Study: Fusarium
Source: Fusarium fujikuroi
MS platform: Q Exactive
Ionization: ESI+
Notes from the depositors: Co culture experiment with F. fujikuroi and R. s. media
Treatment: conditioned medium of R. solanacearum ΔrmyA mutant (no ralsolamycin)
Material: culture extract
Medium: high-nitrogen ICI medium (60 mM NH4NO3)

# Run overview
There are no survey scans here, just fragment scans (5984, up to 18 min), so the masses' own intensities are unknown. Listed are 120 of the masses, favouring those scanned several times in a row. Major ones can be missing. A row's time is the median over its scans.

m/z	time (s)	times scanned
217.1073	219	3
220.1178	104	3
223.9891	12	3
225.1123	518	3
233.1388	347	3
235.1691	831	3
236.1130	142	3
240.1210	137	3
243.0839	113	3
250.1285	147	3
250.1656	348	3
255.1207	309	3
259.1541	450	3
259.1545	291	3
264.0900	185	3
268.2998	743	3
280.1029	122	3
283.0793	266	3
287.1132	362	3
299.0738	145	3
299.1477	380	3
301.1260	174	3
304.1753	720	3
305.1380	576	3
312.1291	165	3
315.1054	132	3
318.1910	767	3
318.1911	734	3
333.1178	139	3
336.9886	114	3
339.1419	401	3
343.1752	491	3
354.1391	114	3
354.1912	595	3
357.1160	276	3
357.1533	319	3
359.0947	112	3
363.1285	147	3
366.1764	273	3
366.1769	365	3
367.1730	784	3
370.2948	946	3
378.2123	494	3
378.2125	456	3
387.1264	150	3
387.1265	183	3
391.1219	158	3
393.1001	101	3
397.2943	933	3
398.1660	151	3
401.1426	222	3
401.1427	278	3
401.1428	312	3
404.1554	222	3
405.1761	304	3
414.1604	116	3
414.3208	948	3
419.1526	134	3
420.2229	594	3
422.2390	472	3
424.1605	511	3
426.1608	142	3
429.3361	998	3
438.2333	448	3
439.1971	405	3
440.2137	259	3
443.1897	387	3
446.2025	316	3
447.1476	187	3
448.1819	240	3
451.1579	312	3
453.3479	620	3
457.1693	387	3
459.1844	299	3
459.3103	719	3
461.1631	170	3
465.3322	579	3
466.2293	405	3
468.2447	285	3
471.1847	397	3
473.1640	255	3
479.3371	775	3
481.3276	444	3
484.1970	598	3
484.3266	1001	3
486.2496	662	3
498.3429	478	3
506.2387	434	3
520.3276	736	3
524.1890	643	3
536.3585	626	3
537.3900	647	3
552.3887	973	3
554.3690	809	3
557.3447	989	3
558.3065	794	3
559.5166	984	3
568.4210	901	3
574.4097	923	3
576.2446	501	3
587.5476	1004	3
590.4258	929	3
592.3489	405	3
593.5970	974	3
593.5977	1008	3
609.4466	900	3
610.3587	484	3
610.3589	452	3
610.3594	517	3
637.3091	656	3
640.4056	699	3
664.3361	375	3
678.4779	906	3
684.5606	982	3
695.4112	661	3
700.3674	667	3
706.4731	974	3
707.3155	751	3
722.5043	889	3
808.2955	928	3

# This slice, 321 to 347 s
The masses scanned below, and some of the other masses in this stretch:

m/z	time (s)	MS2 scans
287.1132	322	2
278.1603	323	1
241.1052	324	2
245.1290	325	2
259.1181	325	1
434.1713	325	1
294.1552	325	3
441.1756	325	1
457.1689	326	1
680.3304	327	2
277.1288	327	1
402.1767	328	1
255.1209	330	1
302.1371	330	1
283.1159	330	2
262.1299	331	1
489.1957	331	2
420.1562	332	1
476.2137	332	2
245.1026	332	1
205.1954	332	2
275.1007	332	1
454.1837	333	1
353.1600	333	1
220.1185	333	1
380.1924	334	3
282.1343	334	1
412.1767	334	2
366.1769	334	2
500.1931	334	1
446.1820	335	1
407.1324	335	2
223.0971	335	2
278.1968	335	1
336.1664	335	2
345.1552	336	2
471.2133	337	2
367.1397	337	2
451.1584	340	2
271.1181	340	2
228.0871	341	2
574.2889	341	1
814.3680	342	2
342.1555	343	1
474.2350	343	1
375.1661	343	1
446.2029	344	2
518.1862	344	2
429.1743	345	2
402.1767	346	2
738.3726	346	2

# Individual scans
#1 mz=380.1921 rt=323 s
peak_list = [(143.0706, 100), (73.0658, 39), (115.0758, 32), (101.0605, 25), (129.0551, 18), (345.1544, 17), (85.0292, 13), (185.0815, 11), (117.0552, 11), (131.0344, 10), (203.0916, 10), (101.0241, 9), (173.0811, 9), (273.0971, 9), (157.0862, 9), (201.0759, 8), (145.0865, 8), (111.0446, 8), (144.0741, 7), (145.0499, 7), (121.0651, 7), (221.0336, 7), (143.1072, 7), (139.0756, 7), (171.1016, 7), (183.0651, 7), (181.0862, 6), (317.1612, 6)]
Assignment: Likely formula C16H26O9 ([M+NH4]+, ion C16H30NO9+).
Peaks:
  73.0658 = C4H9O+
  85.0292 = C4H5O2+
  101.0241 = C4H5O3+
  101.0605 = C5H9O2+
  111.0446 = C6H7O2+
  115.0758 = C6H11O2+
  117.0552 = C5H9O3+
  121.0651 = C8H9O+
  129.0551 = C6H9O3+
  131.0344 = C5H7O4+
  139.0756 = C8H11O2+
  143.1072 = C8H15O2+
  145.0499 = C6H9O4+
  145.0865 = C7H13O3+
  157.0862 = C8H13O3+
  171.1016 = C9H15O3+
  173.0811 = C8H13O4+
  181.0862 = C10H13O3+
  183.0651 = C9H11O4+
  185.0815 = C9H13O4+
  201.0759 = C9H13O5+
  203.0916 = C9H15O5+
  317.1612 = C15H25O7+ (loss of CH5NO2)
  345.1544 = C16H25O8+ (loss of H2O + NH3)

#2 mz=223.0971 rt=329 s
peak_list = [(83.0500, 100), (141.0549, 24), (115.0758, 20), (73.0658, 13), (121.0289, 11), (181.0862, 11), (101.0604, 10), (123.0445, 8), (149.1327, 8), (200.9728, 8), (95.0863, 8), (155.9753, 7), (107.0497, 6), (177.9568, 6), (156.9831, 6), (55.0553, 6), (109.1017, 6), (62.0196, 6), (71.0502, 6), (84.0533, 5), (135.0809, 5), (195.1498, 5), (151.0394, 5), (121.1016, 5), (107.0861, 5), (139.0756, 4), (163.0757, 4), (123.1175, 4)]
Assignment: Likely formula C12H14O4 ([M+H]+, ion C12H15O4+).
Peaks:
  55.0553 = C4H7+
  71.0502 = C4H7O+
  73.0658 = C4H9O+
  83.0500 = C5H7O+
  95.0863 = C7H11+
  101.0604 = C5H9O2+
  107.0497 = C7H7O+
  107.0861 = C8H11+
  109.1017 = C8H13+
  115.0758 = C6H11O2+
  121.0289 = C7H5O2+
  121.1016 = C9H13+
  123.0445 = C7H7O2+
  135.0809 = C9H11O+ (loss of C3H4O3)
  139.0756 = C8H11O2+ (loss of C4H4O2)
  141.0549 = C7H9O3+ (loss of C5H6O)
  151.0394 = C8H7O3+ (loss of C4H8O)
  181.0862 = C10H13O3+ (loss of C2H2O)

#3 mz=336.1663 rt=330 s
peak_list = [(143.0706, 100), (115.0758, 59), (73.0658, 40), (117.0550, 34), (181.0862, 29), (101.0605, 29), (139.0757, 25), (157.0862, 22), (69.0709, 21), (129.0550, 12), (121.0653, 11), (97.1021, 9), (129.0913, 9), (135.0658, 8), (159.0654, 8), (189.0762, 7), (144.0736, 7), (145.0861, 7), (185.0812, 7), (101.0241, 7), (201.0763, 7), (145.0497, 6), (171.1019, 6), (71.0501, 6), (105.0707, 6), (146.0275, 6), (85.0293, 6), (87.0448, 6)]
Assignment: Best ion formula, uncertain: C14H26NO8+. The call may need more than this one scan.
Peaks:
  69.0709 = C5H9+
  71.0501 = C4H7O+
  73.0658 = C4H9O+
  85.0293 = C4H5O2+
  87.0448 = C4H7O2+
  97.1021 = C7H13+
  101.0241 = C4H5O3+
  101.0605 = C5H9O2+
  105.0707 = C8H9+
  115.0758 = C6H11O2+
  117.0550 = C5H9O3+
  121.0653 = C8H9O+
  129.0550 = C6H9O3+
  129.0913 = C7H13O2+
  135.0658 = C5H11O4+
  139.0757 = C8H11O2+
  145.0497 = C6H9O4+
  145.0861 = C7H13O3+
  157.0862 = C8H13O3+
  159.0654 = C7H11O4+
  171.1019 = C9H15O3+
  181.0862 = C10H13O3+
  185.0812 = C9H13O4+
  189.0762 = C8H13O5+
  201.0763 = C9H13O5+

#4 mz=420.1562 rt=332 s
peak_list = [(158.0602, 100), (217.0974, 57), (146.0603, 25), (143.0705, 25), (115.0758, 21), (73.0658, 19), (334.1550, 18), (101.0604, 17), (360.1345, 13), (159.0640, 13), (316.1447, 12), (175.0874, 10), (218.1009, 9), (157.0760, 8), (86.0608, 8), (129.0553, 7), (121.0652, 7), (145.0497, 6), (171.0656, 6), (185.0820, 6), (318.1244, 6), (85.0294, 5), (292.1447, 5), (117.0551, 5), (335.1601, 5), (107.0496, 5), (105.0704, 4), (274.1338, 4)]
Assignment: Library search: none. Candidate ion formulas, none certain: C23H22N3O5+ 0.09. Small ions: 157.0760 C10H9N2+, 101.0604 C5H9O2+, 86.0608 C4H8NO+, 85.0294 C4H5O2+, 73.0658 C4H9O+.

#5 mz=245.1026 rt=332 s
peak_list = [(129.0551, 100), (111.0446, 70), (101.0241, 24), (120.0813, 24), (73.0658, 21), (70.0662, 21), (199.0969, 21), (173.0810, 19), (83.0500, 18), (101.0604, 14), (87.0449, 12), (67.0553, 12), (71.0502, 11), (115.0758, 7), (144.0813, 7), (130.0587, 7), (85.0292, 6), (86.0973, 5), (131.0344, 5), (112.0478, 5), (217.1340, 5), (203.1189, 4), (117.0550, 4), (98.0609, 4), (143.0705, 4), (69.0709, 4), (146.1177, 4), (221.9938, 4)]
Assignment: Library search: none. No confident formula. Losses from the precursor: C6H10O5 to 83.0500. Small ions: 144.0813 C10H10N+, 120.0813 C8H10N+, 101.0604 C5H9O2+, 101.0241 C4H5O3+, 87.0449 C4H7O2+, 86.0973 C5H12N+, 85.0292 C4H5O2+, 83.0500 C5H7O+, 73.0658 C4H9O+, 71.0502 C4H7O+, 70.0662 C4H8N+, 67.0553 C5H7+.

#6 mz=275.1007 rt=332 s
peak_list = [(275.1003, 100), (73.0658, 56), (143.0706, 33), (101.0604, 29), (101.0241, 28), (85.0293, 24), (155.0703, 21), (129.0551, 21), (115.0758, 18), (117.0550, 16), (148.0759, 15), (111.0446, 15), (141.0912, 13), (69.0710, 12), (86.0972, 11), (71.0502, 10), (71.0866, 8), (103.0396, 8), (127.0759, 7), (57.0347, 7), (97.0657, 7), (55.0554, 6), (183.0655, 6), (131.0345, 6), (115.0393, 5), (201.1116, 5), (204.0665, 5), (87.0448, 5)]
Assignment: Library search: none. Candidate ion formulas, none certain: C14H15N2O4+ 0.12. Small ions: 117.0550 C5H9O3+, 115.0393 C5H7O3+, 103.0396 C4H7O3+, 101.0604 C5H9O2+, 101.0241 C4H5O3+, 97.0657 C6H9O+, 87.0448 C4H7O2+, 86.0972 C5H12N+, 85.0293 C4H5O2+, 73.0658 C4H9O+, 71.0866 C5H11+, 71.0502 C4H7O+, 69.0710 C5H9+, 57.0347 C3H5O+, 55.0554 C4H7+.

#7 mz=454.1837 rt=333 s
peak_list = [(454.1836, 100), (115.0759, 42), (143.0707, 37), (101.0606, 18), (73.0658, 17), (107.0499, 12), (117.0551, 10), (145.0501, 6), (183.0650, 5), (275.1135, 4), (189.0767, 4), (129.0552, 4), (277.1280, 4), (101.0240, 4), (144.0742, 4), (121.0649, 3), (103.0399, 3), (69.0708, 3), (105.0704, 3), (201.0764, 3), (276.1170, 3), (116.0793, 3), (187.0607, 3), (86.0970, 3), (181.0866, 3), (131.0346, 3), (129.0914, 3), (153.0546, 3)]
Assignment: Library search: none. Candidate ion formulas, none certain: C25H28NO7+ 0.16. Small ions: 117.0551 C5H9O3+, 107.0499 C7H7O+, 105.0704 C8H9+, 103.0399 C4H7O3+, 101.0606 C5H9O2+, 101.0240 C4H5O3+, 86.0970 C5H12N+, 73.0658 C4H9O+, 69.0708 C5H9+.

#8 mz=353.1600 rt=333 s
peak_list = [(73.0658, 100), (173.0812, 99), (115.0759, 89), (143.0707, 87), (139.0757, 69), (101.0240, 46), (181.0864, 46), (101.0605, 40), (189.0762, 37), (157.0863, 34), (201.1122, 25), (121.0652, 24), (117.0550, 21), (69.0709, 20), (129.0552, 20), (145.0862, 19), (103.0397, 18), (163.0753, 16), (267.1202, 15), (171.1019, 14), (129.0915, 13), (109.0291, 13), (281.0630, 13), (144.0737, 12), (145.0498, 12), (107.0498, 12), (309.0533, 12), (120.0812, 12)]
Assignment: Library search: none. Candidate ion formulas, none certain: C18H25O7+ 0.72. The first would be C18H24O7 as [M+H]+. Under C18H25O7+: peaks explained: 201.1122 C10H17O4+, 189.0762 C8H13O5+, 181.0864 C10H13O3+, 173.0812 C8H13O4+, 171.1019 C9H15O3+, 163.0753 C10H11O2+, 157.0863 C8H13O3+, 145.0862 C7H13O3+, 145.0498 C6H9O4+, 139.0757 C8H11O2+, 129.0915 C7H13O2+, 129.0552 C6H9O3+, 121.0652 C8H9O+, 117.0550 C5H9O3+, 115.0759 C6H11O2+, 109.0291 C6H5O2+, 107.0498 C7H7O+, 103.0397 C4H7O3+, 101.0605 C5H9O2+, 101.0240 C4H5O3+, 73.0658 C4H9O+, 69.0709 C5H9+.

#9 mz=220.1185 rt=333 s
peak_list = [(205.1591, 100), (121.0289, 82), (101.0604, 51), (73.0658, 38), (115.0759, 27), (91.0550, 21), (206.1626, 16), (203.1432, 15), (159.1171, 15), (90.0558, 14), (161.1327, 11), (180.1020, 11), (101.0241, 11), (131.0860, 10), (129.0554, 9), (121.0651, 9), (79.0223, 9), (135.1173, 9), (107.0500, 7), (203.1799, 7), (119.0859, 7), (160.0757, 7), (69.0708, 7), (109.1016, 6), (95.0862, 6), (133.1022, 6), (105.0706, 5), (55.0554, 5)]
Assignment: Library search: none. No confident formula. Small ions: 129.0554 C6H9O3+, 101.0604 C5H9O2+, 101.0241 C4H5O3+, 90.0558 C3H8NO2+, 73.0658 C4H9O+, 69.0708 C5H9+, 55.0554 C4H7+.

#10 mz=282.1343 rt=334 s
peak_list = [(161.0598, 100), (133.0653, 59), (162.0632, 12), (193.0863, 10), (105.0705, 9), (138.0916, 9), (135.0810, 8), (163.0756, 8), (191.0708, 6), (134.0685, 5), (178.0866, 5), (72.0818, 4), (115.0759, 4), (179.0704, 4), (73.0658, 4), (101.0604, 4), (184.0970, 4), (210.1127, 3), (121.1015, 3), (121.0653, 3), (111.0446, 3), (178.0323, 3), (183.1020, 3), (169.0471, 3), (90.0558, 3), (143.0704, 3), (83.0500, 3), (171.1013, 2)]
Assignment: Best ion formula, uncertain: C14H20NO5+.
Peaks:
  72.0818 = C4H10N+
  105.0705 = C8H9+
  115.0759 = C6H11O2+
  133.0653 = C9H9O+
  135.0810 = C9H11O+
  138.0916 = C8H12NO+
  161.0598 = C10H9O2+
  163.0756 = C10H11O2+
  178.0866 = C10H12NO2+
  191.0708 = C11H11O3+ (loss of C3H9NO2)
  193.0863 = C11H13O3+ (loss of C3H7NO2)

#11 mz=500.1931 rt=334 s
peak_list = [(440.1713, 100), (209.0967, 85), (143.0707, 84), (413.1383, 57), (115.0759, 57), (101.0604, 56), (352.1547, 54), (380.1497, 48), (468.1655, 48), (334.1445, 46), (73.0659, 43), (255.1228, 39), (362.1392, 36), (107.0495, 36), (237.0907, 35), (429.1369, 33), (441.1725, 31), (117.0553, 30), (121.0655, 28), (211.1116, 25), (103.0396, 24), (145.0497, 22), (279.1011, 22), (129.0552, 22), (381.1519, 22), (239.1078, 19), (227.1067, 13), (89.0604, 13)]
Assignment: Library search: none. Candidate ion formulas, none certain: C26H30NO9+ 0.19. Small ions: 117.0553 C5H9O3+, 103.0396 C4H7O3+, 101.0604 C5H9O2+, 89.0604 C4H9O2+, 73.0659 C4H9O+.

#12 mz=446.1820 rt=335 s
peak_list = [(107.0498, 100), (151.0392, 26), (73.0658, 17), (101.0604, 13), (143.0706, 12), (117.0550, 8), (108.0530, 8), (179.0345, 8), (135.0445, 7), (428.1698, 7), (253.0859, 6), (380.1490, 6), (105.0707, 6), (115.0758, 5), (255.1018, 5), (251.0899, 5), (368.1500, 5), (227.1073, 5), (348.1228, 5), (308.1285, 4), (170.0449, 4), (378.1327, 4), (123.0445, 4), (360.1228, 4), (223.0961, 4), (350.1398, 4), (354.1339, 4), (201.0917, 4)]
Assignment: Best ion formula, uncertain: C23H28NO8+. A better scan would help confirm this.
Peaks:
  73.0658 = C4H9O+
  101.0604 = C5H9O2+
  105.0707 = C8H9+
  107.0498 = C7H7O+
  115.0758 = C6H11O2+
  117.0550 = C5H9O3+
  123.0445 = C7H7O2+
  135.0445 = C8H7O2+
  151.0392 = C8H7O3+
  170.0449 = C7H8NO4+
  179.0345 = C9H7O4+
  227.1073 = C15H15O2+
  253.0859 = C16H13O3+
  255.1018 = C16H15O3+
  308.1285 = C19H18NO3+
  348.1228 = C21H18NO4+
  368.1500 = C21H22NO5+ (loss of C2H6O3)
  380.1490 = C22H22NO5+
  428.1698 = C23H26NO7+ (loss of H2O)

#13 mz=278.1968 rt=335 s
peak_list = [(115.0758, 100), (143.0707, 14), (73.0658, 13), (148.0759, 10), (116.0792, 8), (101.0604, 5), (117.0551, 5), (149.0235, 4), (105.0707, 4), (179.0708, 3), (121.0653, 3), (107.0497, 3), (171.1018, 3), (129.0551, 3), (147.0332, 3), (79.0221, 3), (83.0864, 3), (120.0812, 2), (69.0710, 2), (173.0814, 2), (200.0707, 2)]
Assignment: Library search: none. Candidate ion formulas, none certain: C13H28NO5+ 0.38. Small ions: 101.0604 C5H9O2+, 73.0658 C4H9O+.

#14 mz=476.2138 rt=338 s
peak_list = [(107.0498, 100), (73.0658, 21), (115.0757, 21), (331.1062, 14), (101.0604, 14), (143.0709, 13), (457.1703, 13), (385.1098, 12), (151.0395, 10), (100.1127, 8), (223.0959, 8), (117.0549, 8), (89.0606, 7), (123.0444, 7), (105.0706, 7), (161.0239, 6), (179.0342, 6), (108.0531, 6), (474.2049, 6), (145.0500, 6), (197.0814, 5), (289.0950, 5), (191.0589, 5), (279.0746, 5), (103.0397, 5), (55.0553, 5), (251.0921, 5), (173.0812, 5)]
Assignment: Best ion formula, uncertain: C21H34NO11+.
Peaks:
  55.0553 = C4H7+
  73.0658 = C4H9O+
  89.0606 = C4H9O2+
  101.0604 = C5H9O2+
  103.0397 = C4H7O3+
  105.0706 = C8H9+
  107.0498 = C7H7O+
  115.0757 = C6H11O2+
  117.0549 = C5H9O3+
  123.0444 = C7H7O2+
  145.0500 = C6H9O4+
  151.0395 = C8H7O3+
  161.0239 = C9H5O3+
  173.0812 = C8H13O4+
  179.0342 = C9H7O4+
  197.0814 = C10H13O4+
  251.0921 = C13H15O5+

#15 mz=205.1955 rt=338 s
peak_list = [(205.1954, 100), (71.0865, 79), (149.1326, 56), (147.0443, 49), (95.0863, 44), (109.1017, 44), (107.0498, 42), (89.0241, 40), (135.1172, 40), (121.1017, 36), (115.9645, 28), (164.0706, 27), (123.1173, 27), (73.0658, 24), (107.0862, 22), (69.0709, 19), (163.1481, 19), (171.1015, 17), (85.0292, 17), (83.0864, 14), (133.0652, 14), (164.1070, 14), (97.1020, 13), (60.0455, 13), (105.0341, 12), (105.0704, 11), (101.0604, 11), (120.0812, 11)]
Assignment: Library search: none. No confident formula. Losses from the precursor: C3H6 to 163.1481, C4H8 to 149.1326. Small ions: 163.1481 C12H19+, 149.1326 C11H17+, 135.1172 C10H15+, 123.1173 C9H15+, 121.1017 C9H13+, 109.1017 C8H13+, 107.0862 C8H11+, 105.0704 C8H9+, 97.1020 C7H13+, 95.0863 C7H11+, 83.0864 C6H11+, 71.0865 C5H11+, 69.0709 C5H9+.

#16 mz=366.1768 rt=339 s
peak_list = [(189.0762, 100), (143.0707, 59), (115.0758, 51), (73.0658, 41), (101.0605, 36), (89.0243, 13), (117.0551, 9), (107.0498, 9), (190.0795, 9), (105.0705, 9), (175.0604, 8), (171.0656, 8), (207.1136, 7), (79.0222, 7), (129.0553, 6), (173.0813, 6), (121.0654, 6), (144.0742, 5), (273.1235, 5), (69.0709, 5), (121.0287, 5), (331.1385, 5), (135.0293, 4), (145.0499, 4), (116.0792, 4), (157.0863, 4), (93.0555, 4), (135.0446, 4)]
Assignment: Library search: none. No confident formula. Small ions: 117.0551 C5H9O3+, 107.0498 C7H7O+, 105.0705 C8H9+, 101.0605 C5H9O2+, 89.0243 C3H5O3+, 73.0658 C4H9O+.

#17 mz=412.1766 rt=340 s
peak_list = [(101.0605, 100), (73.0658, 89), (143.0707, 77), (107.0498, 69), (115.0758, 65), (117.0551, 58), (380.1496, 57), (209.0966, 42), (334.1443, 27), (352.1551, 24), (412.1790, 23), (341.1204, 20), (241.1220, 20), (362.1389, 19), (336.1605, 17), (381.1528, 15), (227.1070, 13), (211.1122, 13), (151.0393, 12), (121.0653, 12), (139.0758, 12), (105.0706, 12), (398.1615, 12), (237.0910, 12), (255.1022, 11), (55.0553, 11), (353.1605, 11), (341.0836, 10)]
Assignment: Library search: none. Candidate ion formulas, none certain: C23H26NO6+ 0.41. Losses from the precursor: C8H13NO5 to 209.0966. Small ions: 117.0551 C5H9O3+, 105.0706 C8H9+, 101.0605 C5H9O2+, 73.0658 C4H9O+, 55.0553 C4H7+.

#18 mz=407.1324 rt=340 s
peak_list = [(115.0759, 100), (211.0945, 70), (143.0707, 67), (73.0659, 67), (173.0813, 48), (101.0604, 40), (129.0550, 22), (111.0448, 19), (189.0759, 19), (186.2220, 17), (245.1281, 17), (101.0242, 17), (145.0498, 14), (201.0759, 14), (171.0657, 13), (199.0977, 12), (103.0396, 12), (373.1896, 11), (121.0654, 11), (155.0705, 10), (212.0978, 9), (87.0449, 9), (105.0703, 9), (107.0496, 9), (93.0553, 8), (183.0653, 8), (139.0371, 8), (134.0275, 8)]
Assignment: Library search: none. Candidate ion formulas, none certain: C14H24N4O8P+ 0.23. Small ions: 111.0448 C6H7O2+, 105.0703 C8H9+, 103.0396 C4H7O3+, 101.0604 C5H9O2+, 101.0242 C4H5O3+, 93.0553 C3H9O3+, 87.0449 C4H7O2+, 73.0659 C4H9O+.

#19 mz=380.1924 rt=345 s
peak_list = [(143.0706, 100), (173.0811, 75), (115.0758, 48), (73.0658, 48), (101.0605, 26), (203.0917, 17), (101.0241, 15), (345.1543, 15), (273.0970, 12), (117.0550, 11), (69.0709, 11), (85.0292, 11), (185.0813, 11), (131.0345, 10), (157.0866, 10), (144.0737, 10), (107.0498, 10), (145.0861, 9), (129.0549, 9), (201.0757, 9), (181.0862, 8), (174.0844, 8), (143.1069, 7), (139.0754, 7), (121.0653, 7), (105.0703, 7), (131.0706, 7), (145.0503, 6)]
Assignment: Likely formula C16H26O9 ([M+NH4]+, ion C16H30NO9+).
Peaks:
  69.0709 = C5H9+
  73.0658 = C4H9O+
  85.0292 = C4H5O2+
  101.0241 = C4H5O3+
  101.0605 = C5H9O2+
  105.0703 = C8H9+
  107.0498 = C7H7O+
  115.0758 = C6H11O2+
  117.0550 = C5H9O3+
  121.0653 = C8H9O+
  129.0549 = C6H9O3+
  131.0345 = C5H7O4+
  131.0706 = C6H11O3+
  139.0754 = C8H11O2+
  143.1069 = C8H15O2+
  145.0503 = C6H9O4+
  145.0861 = C7H13O3+
  157.0866 = C8H13O3+
  173.0811 = C8H13O4+
  181.0862 = C10H13O3+
  185.0813 = C9H13O4+
  201.0757 = C9H13O5+
  203.0917 = C9H15O5+
  345.1543 = C16H25O8+ (loss of H2O + NH3)

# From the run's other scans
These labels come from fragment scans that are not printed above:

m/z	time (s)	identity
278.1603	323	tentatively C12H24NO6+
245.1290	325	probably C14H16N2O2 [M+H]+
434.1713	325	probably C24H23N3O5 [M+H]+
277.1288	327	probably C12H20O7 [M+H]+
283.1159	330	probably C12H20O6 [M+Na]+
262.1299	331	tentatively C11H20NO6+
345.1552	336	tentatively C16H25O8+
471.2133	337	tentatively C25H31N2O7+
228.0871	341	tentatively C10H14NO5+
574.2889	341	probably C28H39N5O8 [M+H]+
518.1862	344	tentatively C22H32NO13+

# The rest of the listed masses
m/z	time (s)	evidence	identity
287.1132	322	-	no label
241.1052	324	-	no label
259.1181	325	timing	probably [M+H-H2O]+ of the molecule that gives 277.1288 (C12H20O7)
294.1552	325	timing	probably [M+NH4]+ of the molecule that gives 277.1288 (C12H20O7)
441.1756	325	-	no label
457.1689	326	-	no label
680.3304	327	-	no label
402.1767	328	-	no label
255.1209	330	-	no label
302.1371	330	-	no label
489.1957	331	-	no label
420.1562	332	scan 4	no label
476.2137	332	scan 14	tentatively C21H34NO11+
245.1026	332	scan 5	no label
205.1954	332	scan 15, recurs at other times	no label (perhaps background, or a peak's tail)
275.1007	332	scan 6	no label
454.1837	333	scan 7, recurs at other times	no label (perhaps background, or a peak's tail)
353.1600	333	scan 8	no label
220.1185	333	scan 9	no label
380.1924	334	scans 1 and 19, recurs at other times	probably C16H26O9 [M+NH4]+ (perhaps background, or a peak's tail)
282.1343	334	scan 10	tentatively C14H20NO5+
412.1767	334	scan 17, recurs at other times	no label (perhaps background, or a peak's tail)
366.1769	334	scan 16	no label
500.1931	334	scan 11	no label
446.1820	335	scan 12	tentatively C23H28NO8+
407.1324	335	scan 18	no label
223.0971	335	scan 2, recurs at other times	probably C12H14O4 [M+H]+ (perhaps background, or a peak's tail)
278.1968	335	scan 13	no label
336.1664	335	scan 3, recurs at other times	tentatively C14H26NO8+ (perhaps background, or a peak's tail)
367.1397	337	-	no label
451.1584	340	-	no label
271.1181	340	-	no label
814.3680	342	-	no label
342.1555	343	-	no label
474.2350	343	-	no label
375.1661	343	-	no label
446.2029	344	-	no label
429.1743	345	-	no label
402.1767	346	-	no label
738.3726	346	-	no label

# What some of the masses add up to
- At 327 s, 3 masses probably come from one molecule, C12H20O7: 277.1288 [M+H]+, 294.1552 [M+NH4]+ and 259.1181 [M+H-H2O]+.